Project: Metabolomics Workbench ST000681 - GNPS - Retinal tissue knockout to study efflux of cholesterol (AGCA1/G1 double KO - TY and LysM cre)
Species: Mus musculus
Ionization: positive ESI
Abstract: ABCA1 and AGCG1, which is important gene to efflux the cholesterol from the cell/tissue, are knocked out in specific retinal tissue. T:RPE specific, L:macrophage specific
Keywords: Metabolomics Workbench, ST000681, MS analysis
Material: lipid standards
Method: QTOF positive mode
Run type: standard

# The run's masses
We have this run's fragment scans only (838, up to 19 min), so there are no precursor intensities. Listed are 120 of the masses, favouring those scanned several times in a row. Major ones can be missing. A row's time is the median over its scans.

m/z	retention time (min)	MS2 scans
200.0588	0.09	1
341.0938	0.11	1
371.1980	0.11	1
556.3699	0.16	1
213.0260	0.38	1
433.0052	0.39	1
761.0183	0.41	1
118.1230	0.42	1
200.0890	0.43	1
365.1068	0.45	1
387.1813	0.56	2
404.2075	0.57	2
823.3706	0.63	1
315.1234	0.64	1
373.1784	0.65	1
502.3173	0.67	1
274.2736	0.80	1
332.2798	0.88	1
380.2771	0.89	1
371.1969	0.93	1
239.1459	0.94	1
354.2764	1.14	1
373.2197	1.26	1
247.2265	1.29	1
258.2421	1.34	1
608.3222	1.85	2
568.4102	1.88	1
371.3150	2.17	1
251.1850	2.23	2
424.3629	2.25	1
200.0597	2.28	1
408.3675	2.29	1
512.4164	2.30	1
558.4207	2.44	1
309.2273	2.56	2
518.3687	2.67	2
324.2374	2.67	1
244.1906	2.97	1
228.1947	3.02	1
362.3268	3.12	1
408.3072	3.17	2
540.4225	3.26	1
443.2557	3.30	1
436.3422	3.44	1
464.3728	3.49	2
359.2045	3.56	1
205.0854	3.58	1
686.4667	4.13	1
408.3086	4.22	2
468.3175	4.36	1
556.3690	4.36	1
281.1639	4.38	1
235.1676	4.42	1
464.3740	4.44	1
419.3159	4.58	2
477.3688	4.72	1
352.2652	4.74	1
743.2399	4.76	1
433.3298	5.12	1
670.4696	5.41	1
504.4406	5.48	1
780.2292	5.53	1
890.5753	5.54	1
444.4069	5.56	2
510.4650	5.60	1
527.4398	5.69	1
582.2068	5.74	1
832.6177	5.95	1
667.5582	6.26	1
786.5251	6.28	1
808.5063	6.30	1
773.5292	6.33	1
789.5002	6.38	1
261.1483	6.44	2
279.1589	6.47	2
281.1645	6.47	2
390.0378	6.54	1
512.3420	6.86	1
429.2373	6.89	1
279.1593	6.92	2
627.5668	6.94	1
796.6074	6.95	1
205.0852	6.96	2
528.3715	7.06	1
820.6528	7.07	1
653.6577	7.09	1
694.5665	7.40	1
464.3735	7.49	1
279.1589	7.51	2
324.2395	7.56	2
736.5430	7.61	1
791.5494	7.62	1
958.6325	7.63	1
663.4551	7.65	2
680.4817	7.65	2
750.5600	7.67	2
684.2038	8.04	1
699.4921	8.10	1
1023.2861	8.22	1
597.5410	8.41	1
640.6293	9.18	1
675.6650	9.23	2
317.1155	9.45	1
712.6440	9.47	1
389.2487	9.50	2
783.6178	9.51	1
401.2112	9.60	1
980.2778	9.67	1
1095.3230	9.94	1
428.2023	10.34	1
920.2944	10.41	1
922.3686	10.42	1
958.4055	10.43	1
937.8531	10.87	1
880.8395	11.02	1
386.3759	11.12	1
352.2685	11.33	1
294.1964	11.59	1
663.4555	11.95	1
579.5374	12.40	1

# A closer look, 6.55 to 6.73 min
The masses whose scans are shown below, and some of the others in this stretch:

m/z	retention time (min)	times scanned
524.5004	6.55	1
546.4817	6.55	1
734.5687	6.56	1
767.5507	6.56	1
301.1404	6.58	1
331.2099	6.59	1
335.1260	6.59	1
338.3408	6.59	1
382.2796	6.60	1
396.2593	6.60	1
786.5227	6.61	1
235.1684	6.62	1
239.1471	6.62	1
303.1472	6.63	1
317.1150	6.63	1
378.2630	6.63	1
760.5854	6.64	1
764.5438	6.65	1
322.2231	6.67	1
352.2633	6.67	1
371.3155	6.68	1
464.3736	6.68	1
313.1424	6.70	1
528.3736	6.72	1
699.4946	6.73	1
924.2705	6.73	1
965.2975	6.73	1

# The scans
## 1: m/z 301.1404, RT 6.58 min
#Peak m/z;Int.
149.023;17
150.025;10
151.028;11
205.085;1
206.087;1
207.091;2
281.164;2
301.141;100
C16H22NaO4+; most likely C16H22O4 as [M+Na]+. No structure assigned.

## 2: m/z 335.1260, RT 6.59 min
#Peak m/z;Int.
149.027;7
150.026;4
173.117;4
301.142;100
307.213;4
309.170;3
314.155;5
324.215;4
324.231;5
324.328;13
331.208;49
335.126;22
Ion formula C19H20NaO4+; adduct and structure open. Another ion of the same compound would help confirm this. Much of the strong signal is not assigned to this ion.

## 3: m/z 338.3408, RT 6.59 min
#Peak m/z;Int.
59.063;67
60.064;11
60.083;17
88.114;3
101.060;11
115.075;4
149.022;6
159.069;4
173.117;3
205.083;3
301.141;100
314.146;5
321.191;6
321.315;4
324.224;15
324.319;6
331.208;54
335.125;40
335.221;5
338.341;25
Tentative composition C22H44NO+. The call may need more than this one scan. Much of the strong signal is not assigned to this ion.

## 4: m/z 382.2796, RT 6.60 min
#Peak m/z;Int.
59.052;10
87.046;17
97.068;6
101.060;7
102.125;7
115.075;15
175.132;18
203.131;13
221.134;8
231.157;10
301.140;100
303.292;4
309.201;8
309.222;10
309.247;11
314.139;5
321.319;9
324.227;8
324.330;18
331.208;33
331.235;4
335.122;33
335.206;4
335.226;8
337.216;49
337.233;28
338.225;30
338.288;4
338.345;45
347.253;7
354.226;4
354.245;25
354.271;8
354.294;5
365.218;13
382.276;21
Tentative composition C18H40NO7+. The call may need more than this one scan. Much of the strong signal is not assigned to this ion.

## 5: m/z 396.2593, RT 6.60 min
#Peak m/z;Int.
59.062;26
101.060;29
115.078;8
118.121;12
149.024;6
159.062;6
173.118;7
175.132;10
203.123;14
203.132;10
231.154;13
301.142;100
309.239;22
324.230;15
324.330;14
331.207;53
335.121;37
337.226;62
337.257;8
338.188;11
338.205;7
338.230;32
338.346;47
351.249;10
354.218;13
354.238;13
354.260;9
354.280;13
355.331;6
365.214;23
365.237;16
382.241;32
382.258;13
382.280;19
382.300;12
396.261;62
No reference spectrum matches. No formula scored well. Fragments with one fitting formula: 118.121 C6H16NO+, 101.060 C5H9O2+.

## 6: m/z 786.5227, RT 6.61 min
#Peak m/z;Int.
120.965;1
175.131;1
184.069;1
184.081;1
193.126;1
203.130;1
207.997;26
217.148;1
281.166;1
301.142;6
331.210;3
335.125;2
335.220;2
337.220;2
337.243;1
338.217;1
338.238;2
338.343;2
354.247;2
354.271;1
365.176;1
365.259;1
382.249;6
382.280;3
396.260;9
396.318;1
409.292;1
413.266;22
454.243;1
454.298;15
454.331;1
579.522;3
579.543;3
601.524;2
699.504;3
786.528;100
Tentatively the lipid PS 34:0 (C40H78NO10P, [M+Na]+). Estimated probability 0.58.
Annotated peaks: m/z 786.528 C40H78NNaO10P+ precursor; m/z 579.543 C39H72NaO+; m/z 382.280 C18H40NO7+; m/z 354.247 C16H36NO7+; m/z 338.343 C22H44NO+; m/z 338.217 C15H32NO7+; m/z 337.220 C16H33O7+; m/z 207.997 C3H8NNaO6P+; m/z 184.081 C5H14NO6+

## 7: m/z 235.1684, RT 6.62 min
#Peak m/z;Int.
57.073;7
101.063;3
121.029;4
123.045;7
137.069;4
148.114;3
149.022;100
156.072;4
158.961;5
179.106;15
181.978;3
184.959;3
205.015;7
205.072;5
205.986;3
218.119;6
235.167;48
C15H23O2+; most likely C15H22O2 as [M+H]+. No structure assigned. Much of the strong signal is not assigned to this ion.

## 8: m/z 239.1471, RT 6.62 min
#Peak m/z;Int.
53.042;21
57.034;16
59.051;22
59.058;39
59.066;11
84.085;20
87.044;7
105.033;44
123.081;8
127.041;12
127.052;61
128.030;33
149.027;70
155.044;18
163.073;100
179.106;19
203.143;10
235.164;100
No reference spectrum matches. No formula scored well. Fragments with one fitting formula: 123.081 C8H11O+, 57.034 C3H5O+.

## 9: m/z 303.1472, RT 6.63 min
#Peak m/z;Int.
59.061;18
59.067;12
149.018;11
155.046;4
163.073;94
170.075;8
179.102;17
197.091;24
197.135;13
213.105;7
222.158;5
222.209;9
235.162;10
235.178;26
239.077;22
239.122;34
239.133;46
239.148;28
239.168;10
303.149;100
Tentative composition C16H22NaO4+. The selected precursor is its M+2 isotope peak.

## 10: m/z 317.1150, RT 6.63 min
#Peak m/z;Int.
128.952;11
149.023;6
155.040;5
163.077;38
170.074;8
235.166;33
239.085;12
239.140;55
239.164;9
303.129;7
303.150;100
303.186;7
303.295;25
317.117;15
Appears at about the same time as scan 1, and the two masses fit one molecule, C16H22O4, as [M+Na]+ there and [M+K]+ here. That would make the ion C16H22KO4+.

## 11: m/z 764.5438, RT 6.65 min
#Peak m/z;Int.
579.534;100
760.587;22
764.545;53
Comes out with scan 6, and together they fit one molecule, C40H78NO10P, as [M+Na]+ there and [M+H]+ here. PS 34:0, C40H78NO10P, [M+H]+; phosphatidylserine by its class-specific fragments.
Annotated peaks: m/z 764.545 C40H79NO10P+ precursor; m/z 579.534 C37H71O4+

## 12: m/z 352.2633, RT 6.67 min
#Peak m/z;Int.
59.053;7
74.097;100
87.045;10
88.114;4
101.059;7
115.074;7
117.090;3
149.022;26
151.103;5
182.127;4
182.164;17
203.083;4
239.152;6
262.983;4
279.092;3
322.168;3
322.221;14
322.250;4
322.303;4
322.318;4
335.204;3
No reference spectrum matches. No formula scored well. Fragments with one fitting formula: 87.045 C4H7O2+, 74.097 C4H12N+.

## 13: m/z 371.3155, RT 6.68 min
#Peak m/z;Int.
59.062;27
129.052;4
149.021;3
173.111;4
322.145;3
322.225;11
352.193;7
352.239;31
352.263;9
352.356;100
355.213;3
Tentative composition C22H43O4+. This scan alone may not settle the call. Much of the strong signal is not assigned to this ion.

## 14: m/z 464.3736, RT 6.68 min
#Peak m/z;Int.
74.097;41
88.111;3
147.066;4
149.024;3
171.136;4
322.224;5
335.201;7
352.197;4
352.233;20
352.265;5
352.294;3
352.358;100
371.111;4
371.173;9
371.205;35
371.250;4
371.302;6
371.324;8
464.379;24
Tentative composition C28H50NO4+. Estimated probability 0.68.
Annotated peaks: m/z 352.358 C23H46NO+; m/z 74.097 C4H12N+

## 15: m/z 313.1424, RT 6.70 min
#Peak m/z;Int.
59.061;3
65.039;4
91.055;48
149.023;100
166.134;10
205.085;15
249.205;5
[M+H]+ of C19H20O4; probably Benzyl butyl phthalate, CCCCOC(=O)c1ccccc1C(=O)OCc1ccccc1 or a near isomer. Estimated probability 0.80.
Chance of each structure for C19H20O4 [M+H]+: Benzyl butyl phthalate, CCCCOC(=O)c1ccccc1C(=O)OCc1ccccc1 (44%); something else (56%)
Annotated peaks: m/z 205.085 C12H13O3+; m/z 149.023 C8H5O3+; m/z 91.055 C7H7+; m/z 65.039 C5H5+

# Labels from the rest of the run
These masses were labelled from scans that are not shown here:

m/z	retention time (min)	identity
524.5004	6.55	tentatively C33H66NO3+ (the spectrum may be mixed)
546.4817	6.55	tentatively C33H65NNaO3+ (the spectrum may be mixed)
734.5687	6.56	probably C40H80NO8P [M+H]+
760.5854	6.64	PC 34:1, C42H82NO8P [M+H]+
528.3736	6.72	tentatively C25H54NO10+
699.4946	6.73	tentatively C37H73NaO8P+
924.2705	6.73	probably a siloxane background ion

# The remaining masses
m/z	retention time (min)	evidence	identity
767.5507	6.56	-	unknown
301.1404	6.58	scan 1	probably C16H22O4 [M+Na]+
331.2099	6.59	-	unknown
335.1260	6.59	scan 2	probably C19H20NaO4+ (the spectrum may be mixed)
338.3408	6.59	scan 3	tentatively C22H44NO+ (the spectrum may be mixed)
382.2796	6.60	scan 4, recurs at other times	tentatively C18H40NO7+ (the spectrum may be mixed) (perhaps background, or a peak's tail)
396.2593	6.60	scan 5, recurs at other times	unknown (perhaps background, or a peak's tail)
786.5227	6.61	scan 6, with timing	probably [M+Na]+ of the molecule that gives 764.5438 (PS 34:0)
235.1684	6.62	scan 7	probably C15H22O2 [M+H]+ (the spectrum may be mixed)
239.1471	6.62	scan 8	unknown
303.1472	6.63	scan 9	perhaps an isotope peak of C16H22NaO4+
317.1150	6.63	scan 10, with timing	probably [M+K]+ of the molecule that gives 301.1404 (C16H22O4)
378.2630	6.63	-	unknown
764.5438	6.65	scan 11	PS 34:0, C40H78NO10P [M+H]+
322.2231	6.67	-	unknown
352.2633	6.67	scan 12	unknown
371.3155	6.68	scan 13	tentatively C22H43O4+ (the spectrum may be mixed)
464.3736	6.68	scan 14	tentatively C28H50NO4+
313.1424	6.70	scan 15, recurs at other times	likely Benzyl butyl phthalate or an isomer, C19H20O4 [M+H]+, usually a lab contaminant (perhaps background, or a peak's tail)
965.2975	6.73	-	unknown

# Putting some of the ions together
- At 6.58 min, 2 masses probably come from one molecule, C16H22O4: 301.1404 [M+Na]+ and 317.1150 [M+K]+.
- At 6.65 min, 2 masses probably come from one molecule, PS 34:0 (C40H78NO10P): 764.5438 [M+H]+ and 786.5227 [M+Na]+.